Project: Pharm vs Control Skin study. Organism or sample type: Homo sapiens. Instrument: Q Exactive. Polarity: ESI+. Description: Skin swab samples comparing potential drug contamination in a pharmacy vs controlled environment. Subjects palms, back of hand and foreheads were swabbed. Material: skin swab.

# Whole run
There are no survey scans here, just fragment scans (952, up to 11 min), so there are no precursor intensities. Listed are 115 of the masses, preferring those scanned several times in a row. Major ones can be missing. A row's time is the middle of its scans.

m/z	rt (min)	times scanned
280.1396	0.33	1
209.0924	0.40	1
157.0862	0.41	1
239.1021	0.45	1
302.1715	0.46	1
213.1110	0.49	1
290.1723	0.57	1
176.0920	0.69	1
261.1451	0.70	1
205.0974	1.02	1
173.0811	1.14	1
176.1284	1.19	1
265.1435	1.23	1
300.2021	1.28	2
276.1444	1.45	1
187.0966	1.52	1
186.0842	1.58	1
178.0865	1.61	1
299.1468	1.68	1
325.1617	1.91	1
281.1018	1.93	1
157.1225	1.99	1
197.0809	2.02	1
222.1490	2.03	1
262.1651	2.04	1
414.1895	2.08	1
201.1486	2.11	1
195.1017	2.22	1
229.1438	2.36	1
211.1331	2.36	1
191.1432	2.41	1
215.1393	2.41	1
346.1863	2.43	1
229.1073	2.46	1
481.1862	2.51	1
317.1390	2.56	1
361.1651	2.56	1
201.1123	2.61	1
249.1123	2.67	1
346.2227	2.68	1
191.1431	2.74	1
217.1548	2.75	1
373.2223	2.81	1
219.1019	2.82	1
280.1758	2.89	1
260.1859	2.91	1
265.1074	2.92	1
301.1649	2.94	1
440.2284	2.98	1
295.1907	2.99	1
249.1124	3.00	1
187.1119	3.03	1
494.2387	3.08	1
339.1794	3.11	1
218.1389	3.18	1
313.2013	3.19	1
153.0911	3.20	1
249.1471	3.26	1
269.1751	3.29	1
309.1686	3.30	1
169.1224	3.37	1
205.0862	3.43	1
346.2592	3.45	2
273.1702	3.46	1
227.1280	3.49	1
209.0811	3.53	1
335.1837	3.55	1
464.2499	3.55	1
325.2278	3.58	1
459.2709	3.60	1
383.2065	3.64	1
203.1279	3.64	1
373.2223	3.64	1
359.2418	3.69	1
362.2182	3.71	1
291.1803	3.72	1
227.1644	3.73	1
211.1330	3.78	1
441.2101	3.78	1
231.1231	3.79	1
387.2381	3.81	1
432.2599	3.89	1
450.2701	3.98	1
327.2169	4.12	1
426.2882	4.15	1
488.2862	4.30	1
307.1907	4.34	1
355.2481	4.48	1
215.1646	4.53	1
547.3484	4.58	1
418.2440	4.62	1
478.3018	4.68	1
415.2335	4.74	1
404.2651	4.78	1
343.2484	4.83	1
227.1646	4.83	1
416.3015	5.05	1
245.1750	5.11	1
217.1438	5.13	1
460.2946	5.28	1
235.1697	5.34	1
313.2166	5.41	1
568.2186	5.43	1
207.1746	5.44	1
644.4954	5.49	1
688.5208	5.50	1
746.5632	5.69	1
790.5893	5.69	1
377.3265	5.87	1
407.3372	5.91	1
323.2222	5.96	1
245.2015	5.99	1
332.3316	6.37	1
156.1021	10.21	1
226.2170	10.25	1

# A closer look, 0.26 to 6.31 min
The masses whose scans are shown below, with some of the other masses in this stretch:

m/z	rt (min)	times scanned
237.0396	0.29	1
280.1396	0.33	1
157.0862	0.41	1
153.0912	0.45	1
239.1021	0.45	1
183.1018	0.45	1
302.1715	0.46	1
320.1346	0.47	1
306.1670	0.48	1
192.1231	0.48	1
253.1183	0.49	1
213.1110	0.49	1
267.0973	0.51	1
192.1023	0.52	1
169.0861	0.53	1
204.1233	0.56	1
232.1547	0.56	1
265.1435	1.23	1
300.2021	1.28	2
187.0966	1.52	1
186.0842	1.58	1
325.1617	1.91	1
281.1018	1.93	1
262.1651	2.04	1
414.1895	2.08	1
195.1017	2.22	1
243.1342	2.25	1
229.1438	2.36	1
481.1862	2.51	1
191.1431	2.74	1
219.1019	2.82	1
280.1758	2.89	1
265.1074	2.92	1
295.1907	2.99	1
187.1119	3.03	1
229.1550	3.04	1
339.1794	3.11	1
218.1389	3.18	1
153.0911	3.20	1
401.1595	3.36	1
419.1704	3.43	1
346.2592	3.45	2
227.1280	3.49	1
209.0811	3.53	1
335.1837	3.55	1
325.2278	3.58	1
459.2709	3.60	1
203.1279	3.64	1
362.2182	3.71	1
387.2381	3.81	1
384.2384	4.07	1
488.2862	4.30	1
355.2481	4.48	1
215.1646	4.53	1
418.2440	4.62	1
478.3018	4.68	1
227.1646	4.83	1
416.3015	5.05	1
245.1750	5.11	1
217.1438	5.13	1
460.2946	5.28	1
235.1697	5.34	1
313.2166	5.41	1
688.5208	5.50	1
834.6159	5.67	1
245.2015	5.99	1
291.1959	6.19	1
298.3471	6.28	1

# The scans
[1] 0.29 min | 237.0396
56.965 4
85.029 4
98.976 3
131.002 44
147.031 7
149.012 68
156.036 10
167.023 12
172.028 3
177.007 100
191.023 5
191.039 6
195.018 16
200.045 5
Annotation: Reads as metal adduct ion. Confidence 0.74.

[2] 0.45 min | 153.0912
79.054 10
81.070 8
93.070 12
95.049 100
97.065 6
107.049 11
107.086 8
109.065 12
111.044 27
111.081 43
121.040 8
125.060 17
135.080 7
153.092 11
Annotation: The ion is C9H13O2+. May be an in-source fragment. Confidence 1.00.
Peak assignments: 153.092 = C9H13O2+ (precursor); 135.080 = C9H11O+ (loss of H2O); 125.060 = C7H9O2+ (loss of C2H4); 111.081 = C7H11O+ (loss of C2H2O); 111.044 = C6H7O2+ (loss of C3H6); 109.065 = C7H9O+ (loss of C2H4O); 107.086 = C8H11+ (loss of CH2O2); 107.049 = C7H7O+ (loss of C2H6O); 97.065 = C6H9O+ (loss of C3H4O); 95.049 = C6H7O+ (loss of C3H6O); 93.070 = C7H9+ (loss of C2H4O2); 81.070 = C6H9+ (loss of C3H4O2); 79.054 = C6H7+ (loss of C3H6O2)

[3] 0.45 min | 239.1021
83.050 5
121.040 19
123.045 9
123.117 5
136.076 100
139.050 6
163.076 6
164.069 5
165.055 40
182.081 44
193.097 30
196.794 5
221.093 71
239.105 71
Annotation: [M+H]+ of C11H14N2O4. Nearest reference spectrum Gly-Tyr, NCC(O)=NC(Cc1ccc(O)cc1)C(=O)O; the fit is partial, so an isomer is as likely. Compound class: Organic acids and derivatives / Carboxylic acids and derivatives.
Peak assignments: 239.105 = C11H15N2O4+ (precursor); 193.097 = C10H13N2O2+ (loss of CH2O2); 182.081 = C9H12NO3+ (loss of C2H3NO); 165.055 = C9H9O3+ (loss of C2H6N2O); 136.076 = C8H10NO+ (loss of C3H5NO3); 123.045 = C7H7O2+ (loss of C4H8N2O2)

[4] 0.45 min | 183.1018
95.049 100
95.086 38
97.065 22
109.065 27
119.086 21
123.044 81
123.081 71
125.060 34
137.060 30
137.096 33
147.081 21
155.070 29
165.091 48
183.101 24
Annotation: The ion is C10H15O3+. Confidence 1.00.
Peak assignments: 183.101 = C10H15O3+ (precursor); 165.091 = C10H13O2+ (loss of H2O); 155.070 = C8H11O3+ (loss of C2H4); 147.081 = C10H11O+ (loss of 2 H2O); 137.096 = C9H13O+ (loss of CH2O2); 137.060 = C8H9O2+ (loss of C2H6O); 125.060 = C7H9O2+ (loss of C3H6O); 123.044 = C7H7O2+ (loss of C3H8O); 119.086 = C9H11+ (loss of CH2O2 + H2O); 109.065 = C7H9O+ (loss of C3H6O2); 97.065 = C6H9O+ (loss of C4H6O2); 95.086 = C7H11+ (loss of C3H4O3); 95.049 = C6H7O+ (loss of C4H8O2)

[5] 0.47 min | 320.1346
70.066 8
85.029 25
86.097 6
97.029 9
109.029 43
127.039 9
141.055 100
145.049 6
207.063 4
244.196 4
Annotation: The ion is C13H22NO8+. Confidence 1.00. Likely class: Organooxygen compounds.
Peak assignments: 145.049 = C6H9O4+ (loss of C7H13NO4); 141.055 = C7H9O3+ (loss of C6H13NO5); 127.039 = C6H7O3+ (loss of C7H15NO5); 109.029 = C6H5O2+; 97.029 = C5H5O2+; 85.029 = C4H5O2+

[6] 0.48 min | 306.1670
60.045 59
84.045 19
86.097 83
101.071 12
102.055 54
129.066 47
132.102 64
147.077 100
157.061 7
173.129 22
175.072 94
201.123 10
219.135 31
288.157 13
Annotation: C12H24N3O6+; most likely C12H23N3O6 as [M+H]+. No structure assigned. Confidence 1.00. Likely class: Polypeptides.
Peak assignments: 219.135 = C9H19N2O4+ (loss of C3H5NO2); 201.123 = C9H17N2O3+ (loss of C3H7NO3); 175.072 = C6H11N2O4+ (loss of C6H13NO2); 173.129 = C8H17N2O2+ (loss of C4H7NO4); 157.061 = C6H9N2O3+ (loss of C6H15NO3); 147.077 = C5H11N2O3+ (loss of C7H13NO3); 132.102 = C6H14NO2+ (loss of C6H10N2O4); 129.066 = C5H9N2O2+ (loss of C7H15NO4); 102.055 = C4H8NO2+; 101.071 = C4H9N2O+; 86.097 = C5H12N+; 84.045 = C4H6NO+; 60.045 = C2H6NO+
Chance of each structure for C12H23N3O6 [M+H]+: Ser-Ser-Leu, CC(C)CC(NC(=O)C(CO)NC(=O)C(N)CO)C(=O)O 0.49; Ser-Ser-Ile, CCC(C)C(NC(=O)C(CO)NC(=O)C(N)CO)C(=O)O 0.10; not listed 0.41

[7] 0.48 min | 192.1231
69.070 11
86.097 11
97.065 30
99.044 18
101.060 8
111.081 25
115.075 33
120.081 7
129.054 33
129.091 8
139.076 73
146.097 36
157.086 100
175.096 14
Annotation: C8H18NO4+; most likely C8H14O4 as [M+NH4]+. No structure assigned. Confidence 0.98.
Peak assignments: 175.096 = C8H15O4+ (loss of NH3); 157.086 = C8H13O3+ (loss of H2O + NH3); 139.076 = C8H11O2+ (loss of 2 H2O + NH3); 129.091 = C7H13O2+ (loss of CH5NO2); 129.054 = C6H9O3+; 115.075 = C6H11O2+ (loss of C2H7NO2); 111.081 = C7H11O+; 101.060 = C5H9O2+ (loss of C3H9NO2); 99.044 = C5H7O2+; 97.065 = C6H9O+; 69.070 = C5H9+ (loss of C3H9NO4)
Chance of each structure for C8H14O4 [M+NH4]+: Suberic acid, O=C(O)CCCCCCC(=O)O 0.36; not listed 0.64

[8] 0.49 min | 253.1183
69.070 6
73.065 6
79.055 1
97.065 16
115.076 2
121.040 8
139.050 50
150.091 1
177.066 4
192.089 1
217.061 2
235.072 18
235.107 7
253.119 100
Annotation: C12H17N2O4+; most likely C12H16N2O4 as [M+H]+. No structure assigned. Confidence 0.95.
Peak assignments: 253.119 = C12H17N2O4+ (precursor); 235.107 = C12H15N2O3+ (loss of H2O); 177.066 = C9H9N2O2+ (loss of C3H8O2); 139.050 = C6H7N2O2+ (loss of C6H10O2); 121.040 = C6H5N2O+ (loss of C6H12O3); 115.076 = C6H11O2+ (loss of C6H6N2O2); 97.065 = C6H9O+ (loss of C6H8N2O3); 73.065 = C4H9O+ (loss of C8H8N2O3); 69.070 = C5H9+ (loss of C7H8N2O4)

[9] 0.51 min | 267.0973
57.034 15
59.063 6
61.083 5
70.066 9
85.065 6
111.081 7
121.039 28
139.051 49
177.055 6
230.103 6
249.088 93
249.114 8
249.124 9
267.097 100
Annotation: Ion formula probably C12H15N2O5+. Confidence 0.55.
Peak assignments: 267.097 = C12H15N2O5+ (precursor); 249.088 = C12H13N2O4+ (loss of H2O); 177.055 = C10H9O3+ (loss of C2H6N2O2); 139.051 = C6H7N2O2+ (loss of C6H8O3); 121.039 = C6H5N2O+ (loss of C6H10O4); 111.081 = C7H11O+ (loss of C5H4N2O4); 85.065 = C5H9O+ (loss of C7H6N2O4); 70.066 = C4H8N+ (loss of C8H7NO5); 57.034 = C3H5O+

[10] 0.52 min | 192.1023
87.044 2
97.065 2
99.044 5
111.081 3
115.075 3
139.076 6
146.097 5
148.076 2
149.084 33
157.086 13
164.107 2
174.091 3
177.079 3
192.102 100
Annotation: The ion is C11H14NO2+. Confidence 0.98.
Peak assignments: 192.102 = C11H14NO2+ (precursor); 174.091 = C11H12NO+ (loss of H2O); 164.107 = C10H14NO+ (loss of CO); 149.084 = C9H11NO+•; 148.076 = C9H10NO+ (loss of C2H4O); 146.097 = C10H12N+ (loss of CH2O2); 139.076 = C8H11O2+ (loss of C3H3N); 115.075 = C6H11O2+ (loss of C5H3N); 111.081 = C7H11O+ (loss of C4H3NO); 99.044 = C5H7O2+ (loss of C6H7N); 97.065 = C6H9O+ (loss of C5H5NO); 87.044 = C4H7O2+ (loss of C7H7N)

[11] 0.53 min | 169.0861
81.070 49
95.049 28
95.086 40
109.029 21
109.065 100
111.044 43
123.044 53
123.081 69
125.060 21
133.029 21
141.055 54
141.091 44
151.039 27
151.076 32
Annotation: The ion is C9H13O3+. Confidence 1.00.
Peak assignments: 151.076 = C9H11O2+ (loss of H2O); 141.091 = C8H13O2+ (loss of CO); 141.055 = C7H9O3+ (loss of C2H4); 125.060 = C7H9O2+ (loss of C2H4O); 123.044 = C7H7O2+ (loss of C2H6O); 111.044 = C6H7O2+ (loss of C3H6O); 109.065 = C7H9O+ (loss of C2H4O2); 109.029 = C6H5O2+ (loss of C3H8O); 95.086 = C7H11+ (loss of C2H2O3); 95.049 = C6H7O+ (loss of C3H6O2); 81.070 = C6H9+ (loss of C3H4O3)

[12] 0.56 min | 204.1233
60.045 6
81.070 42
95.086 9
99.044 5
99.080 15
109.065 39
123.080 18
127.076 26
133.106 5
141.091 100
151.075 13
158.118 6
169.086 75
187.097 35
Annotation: The ion is C9H18NO4+. Confidence 1.00.
Peak assignments: 187.097 = C9H15O4+ (loss of NH3); 169.086 = C9H13O3+ (loss of H2O + NH3); 158.118 = C8H16NO2+ (loss of CH2O2); 151.075 = C9H11O2+ (loss of 2 H2O + NH3); 141.091 = C8H13O2+ (loss of CH5NO2); 127.076 = C7H11O2+ (loss of C2H7NO2); 109.065 = C7H9O+; 99.080 = C6H11O+ (loss of C3H7NO3); 99.044 = C5H7O2+ (loss of C4H11NO2); 95.086 = C7H11+ (loss of C2H7NO4); 81.070 = C6H9+ (loss of C3H9NO4)

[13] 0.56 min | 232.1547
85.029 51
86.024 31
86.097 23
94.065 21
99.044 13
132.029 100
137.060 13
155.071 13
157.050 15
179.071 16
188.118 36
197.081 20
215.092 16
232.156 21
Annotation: The ion is C11H22NO4+. Confidence 0.94.
Peak assignments: 232.156 = C11H22NO4+ (precursor); 155.071 = C8H11O3+; 137.060 = C8H9O2+; 132.029 = C4H6NO4+ (loss of C7H16); 99.044 = C5H7O2+ (loss of C6H15NO2); 94.065 = C6H8N+; 86.097 = C5H12N+ (loss of C6H10O4); 86.024 = C3H4NO2+ (loss of C8H18O2); 85.029 = C4H5O2+ (loss of C7H17NO2)

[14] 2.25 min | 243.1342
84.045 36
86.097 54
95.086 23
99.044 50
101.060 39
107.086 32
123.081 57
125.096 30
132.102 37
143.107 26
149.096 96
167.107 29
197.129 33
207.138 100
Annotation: C11H19N2O4+; most likely C11H18N2O4 as [M+H]+. No structure assigned. Confidence 0.79.
Peak assignments: 197.129 = C10H17N2O2+ (loss of CH2O2); 167.107 = C10H15O2+ (loss of CH4N2O2); 149.096 = C10H13O+ (loss of CH6N2O3); 143.107 = C8H15O2+ (loss of C3H4N2O2); 132.102 = C6H14NO2+ (loss of C5H5NO2); 125.096 = C8H13O+ (loss of C3H6N2O3); 107.086 = C8H11+ (loss of C3H8N2O4); 101.060 = C5H9O2+ (loss of C6H10N2O2); 99.044 = C5H7O2+ (loss of C6H12N2O2); 95.086 = C7H11+ (loss of C4H8N2O4); 86.097 = C5H12N+ (loss of C6H7NO4); 84.045 = C4H6NO+ (loss of C7H13NO3)

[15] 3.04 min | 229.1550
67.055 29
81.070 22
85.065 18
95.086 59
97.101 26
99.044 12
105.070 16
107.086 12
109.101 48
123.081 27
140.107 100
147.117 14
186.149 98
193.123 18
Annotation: C11H21N2O3+; most likely C11H20N2O3 as [M+H]+. No structure assigned. This scan alone may not settle the call. Confidence 0.78.
Peak assignments: 186.149 = C10H20NO2+ (loss of HNCO); 140.107 = C8H14NO+ (loss of C3H7NO2); 109.101 = C8H13+ (loss of C3H8N2O3); 107.086 = C8H11+ (loss of C3H10N2O3); 105.070 = C8H9+; 99.044 = C5H7O2+ (loss of C6H14N2O); 97.101 = C7H13+ (loss of C4H8N2O3); 95.086 = C7H11+ (loss of C4H10N2O3); 85.065 = C5H9O+ (loss of C6H12N2O2); 81.070 = C6H9+ (loss of C5H12N2O3); 67.055 = C5H7+ (loss of C6H14N2O3)

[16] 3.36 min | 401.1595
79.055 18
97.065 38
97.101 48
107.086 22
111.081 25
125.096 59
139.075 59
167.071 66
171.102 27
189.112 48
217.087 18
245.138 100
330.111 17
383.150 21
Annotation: The ion is C22H25O7+. Confidence 1.00.
Peak assignments: 383.150 = C22H23O6+ (loss of H2O); 330.111 = C18H18O6+•; 217.087 = C13H13O3+ (loss of C9H12O4); 189.112 = C9H17O4+; 171.102 = C9H15O3+; 167.071 = C9H11O3+; 139.075 = C8H11O2+; 125.096 = C8H13O+; 111.081 = C7H11O+; 107.086 = C8H11+; 97.101 = C7H13+; 97.065 = C6H9O+; 79.055 = C6H7+

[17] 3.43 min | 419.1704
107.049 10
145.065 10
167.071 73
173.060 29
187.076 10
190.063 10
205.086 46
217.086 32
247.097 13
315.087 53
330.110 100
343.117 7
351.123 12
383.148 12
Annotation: [M+H]+ of C22H26O8; best candidate, uncertain: syringaresinol, COc1cc(C2OCC3C(c4cc(OC)c(O)c(OC)c4)OCC23)cc(OC)c1O. Confidence 0.56.
Peak assignments: 383.148 = C22H23O6+ (loss of 2 H2O); 351.123 = C21H19O5+; 343.117 = C19H19O6+ (loss of C3H8O2); 330.110 = C18H18O6+•; 315.087 = C17H15O6+ (loss of C5H12O2); 247.097 = C14H15O4+ (loss of C8H12O4); 217.086 = C13H13O3+; 205.086 = C12H13O3+; 190.063 = C11H10O3+•; 187.076 = C12H11O2+; 173.060 = C11H9O2+; 167.071 = C9H11O3+; 145.065 = C10H9O+; 107.049 = C7H7O+
Chance of each structure for C22H26O8 [M+H]+: syringaresinol, COc1cc(C2OCC3C(c4cc(OC)c(O)c(OC)c4)OCC23)cc(OC)c1O 0.56; not listed 0.44

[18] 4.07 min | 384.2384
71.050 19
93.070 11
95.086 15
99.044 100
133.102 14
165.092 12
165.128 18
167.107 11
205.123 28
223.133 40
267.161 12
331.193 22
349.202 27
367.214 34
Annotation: C20H34NO6+; most likely C20H30O6 as [M+NH4]+. No structure assigned. This scan alone may not settle the call. Confidence 0.91.
Peak assignments: 349.202 = C20H29O5+ (loss of H2O + NH3); 223.133 = C13H19O3+ (loss of C7H15NO3); 205.123 = C13H17O2+ (loss of C7H17NO4); 167.107 = C10H15O2+; 165.128 = C11H17O+; 165.092 = C10H13O2+; 133.102 = C10H13+; 99.044 = C5H7O2+; 95.086 = C7H11+; 93.070 = C7H9+; 71.050 = C4H7O+

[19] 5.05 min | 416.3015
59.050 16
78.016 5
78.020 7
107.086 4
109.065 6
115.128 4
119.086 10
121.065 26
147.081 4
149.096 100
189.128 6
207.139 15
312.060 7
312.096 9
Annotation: Ion formula probably C22H42NO6+. Confidence 0.67.
Peak assignments: 207.139 = C13H19O2+; 189.128 = C13H17O+; 149.096 = C10H13O+; 121.065 = C8H9O+; 119.086 = C9H11+; 109.065 = C7H9O+; 59.050 = C3H7O+

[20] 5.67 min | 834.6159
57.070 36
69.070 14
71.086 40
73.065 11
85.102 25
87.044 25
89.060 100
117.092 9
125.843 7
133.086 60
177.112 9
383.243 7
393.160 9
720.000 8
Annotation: C41H88NO15+; most likely C41H84O15 as [M+NH4]+. No structure assigned. Confidence 0.82. Likely class: Organooxygen compounds.
Peak assignments: 393.160 = C13H29O13+; 383.243 = C21H35O6+; 177.112 = C8H17O4+; 133.086 = C6H13O3+; 117.092 = C6H13O2+; 89.060 = C4H9O2+; 87.044 = C4H7O2+; 85.102 = C6H13+; 73.065 = C4H9O+; 71.086 = C5H11+; 69.070 = C5H9+; 57.070 = C4H9+
Chance of each structure for C41H84O15 [M+NH4]+: CCCCCCCCCCCCCOCCOCCOCCOCCOCCOCCOCCOCCOCCOCCOCCOCCOCCOCCO 0.28; CC(C)CCCCCCCCCCOCCOCCOCCOCCOCCOCCOCCOCCOCCOCCOCCOCCOCCOCCO 0.06; not listed 0.66

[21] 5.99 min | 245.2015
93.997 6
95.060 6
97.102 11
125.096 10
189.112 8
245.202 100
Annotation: C16H25N2+; most likely C16H24N2 as [M+H]+. No structure assigned.

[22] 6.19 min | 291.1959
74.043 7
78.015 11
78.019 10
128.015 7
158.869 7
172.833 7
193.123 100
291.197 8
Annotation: Ion formula probably C18H27O3+. Confidence 0.73.
Peak assignments: 291.197 = C18H27O3+ (precursor); 193.123 = C12H17O2+ (loss of C6H10O)

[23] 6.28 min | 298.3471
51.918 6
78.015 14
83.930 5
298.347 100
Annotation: Ion formula probably C20H44N+.

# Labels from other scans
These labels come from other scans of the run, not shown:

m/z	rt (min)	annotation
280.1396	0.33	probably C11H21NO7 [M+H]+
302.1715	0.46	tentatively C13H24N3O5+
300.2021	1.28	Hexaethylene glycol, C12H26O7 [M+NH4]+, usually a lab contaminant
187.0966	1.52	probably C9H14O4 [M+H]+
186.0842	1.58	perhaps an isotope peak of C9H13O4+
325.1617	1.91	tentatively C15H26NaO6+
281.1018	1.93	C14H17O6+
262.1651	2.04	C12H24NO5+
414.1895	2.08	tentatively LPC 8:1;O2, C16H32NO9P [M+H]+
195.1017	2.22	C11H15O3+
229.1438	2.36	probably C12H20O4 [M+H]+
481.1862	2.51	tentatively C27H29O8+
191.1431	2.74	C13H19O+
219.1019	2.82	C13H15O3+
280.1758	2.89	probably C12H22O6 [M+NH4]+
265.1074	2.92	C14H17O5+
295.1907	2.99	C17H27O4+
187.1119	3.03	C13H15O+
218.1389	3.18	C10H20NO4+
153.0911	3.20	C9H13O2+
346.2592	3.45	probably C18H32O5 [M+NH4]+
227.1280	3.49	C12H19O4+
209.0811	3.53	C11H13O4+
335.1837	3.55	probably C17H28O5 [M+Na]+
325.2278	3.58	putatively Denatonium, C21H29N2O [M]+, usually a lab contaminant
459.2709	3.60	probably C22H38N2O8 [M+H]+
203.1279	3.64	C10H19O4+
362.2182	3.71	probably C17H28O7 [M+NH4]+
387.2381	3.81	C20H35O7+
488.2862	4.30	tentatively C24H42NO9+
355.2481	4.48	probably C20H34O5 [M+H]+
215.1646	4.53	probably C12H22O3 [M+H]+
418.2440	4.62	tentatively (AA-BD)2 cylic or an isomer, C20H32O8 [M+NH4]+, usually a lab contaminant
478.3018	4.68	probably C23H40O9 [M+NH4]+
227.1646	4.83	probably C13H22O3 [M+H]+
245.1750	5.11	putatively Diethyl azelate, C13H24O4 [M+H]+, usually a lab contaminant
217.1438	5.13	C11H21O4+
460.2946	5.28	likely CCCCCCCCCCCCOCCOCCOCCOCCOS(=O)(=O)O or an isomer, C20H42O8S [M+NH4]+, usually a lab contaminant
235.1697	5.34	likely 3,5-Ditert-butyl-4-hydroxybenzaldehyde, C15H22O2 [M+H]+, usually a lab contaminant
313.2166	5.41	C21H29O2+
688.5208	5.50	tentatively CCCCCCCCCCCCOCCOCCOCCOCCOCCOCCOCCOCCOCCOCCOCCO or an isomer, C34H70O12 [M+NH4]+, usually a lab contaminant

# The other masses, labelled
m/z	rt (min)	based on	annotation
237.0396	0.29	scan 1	probably a metal adduct ion
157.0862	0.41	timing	probably [M+H-H2O]+ of the molecule that gives 192.1231 (C8H14O4)
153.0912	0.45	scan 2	C9H13O2+
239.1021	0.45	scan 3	tentatively Gly-Tyr or an isomer, C11H14N2O4 [M+H]+
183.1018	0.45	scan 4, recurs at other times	C10H15O3+ (perhaps background, or a peak's tail)
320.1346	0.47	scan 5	C13H22NO8+
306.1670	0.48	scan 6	probably C12H23N3O6 [M+H]+
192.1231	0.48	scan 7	probably C8H14O4 [M+NH4]+
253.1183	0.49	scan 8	probably C12H16N2O4 [M+H]+
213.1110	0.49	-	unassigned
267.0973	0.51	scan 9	tentatively C12H15N2O5+
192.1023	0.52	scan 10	C11H14NO2+
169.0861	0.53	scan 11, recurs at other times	C9H13O3+ (perhaps background, or a peak's tail)
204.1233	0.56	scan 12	C9H18NO4+
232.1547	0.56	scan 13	C11H22NO4+
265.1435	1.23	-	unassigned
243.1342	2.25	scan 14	probably C11H18N2O4 [M+H]+
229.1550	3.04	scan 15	probably C11H20N2O3 [M+H]+
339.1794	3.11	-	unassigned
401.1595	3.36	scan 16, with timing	probably [M+H-H2O]+ of the molecule that gives 419.1704 (tentatively syringaresinol)
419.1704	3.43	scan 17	tentatively syringaresinol, C22H26O8 [M+H]+
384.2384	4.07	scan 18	probably C20H30O6 [M+NH4]+
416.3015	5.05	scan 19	tentatively C22H42NO6+
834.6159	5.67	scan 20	probably C41H84O15 [M+NH4]+
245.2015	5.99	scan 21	probably C16H24N2 [M+H]+
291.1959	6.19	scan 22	tentatively C18H27O3+
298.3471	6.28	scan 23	tentatively C20H44N+

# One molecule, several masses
- At 0.48 min, 2 masses probably come from one molecule, C8H14O4: 192.1231 [M+NH4]+ and 157.0862 [M+H-H2O]+.
- At 3.43 min, 2 masses probably come from one molecule, tentatively syringaresinol (C22H26O8): 419.1704 [M+H]+ and 401.1595 [M+H-H2O]+.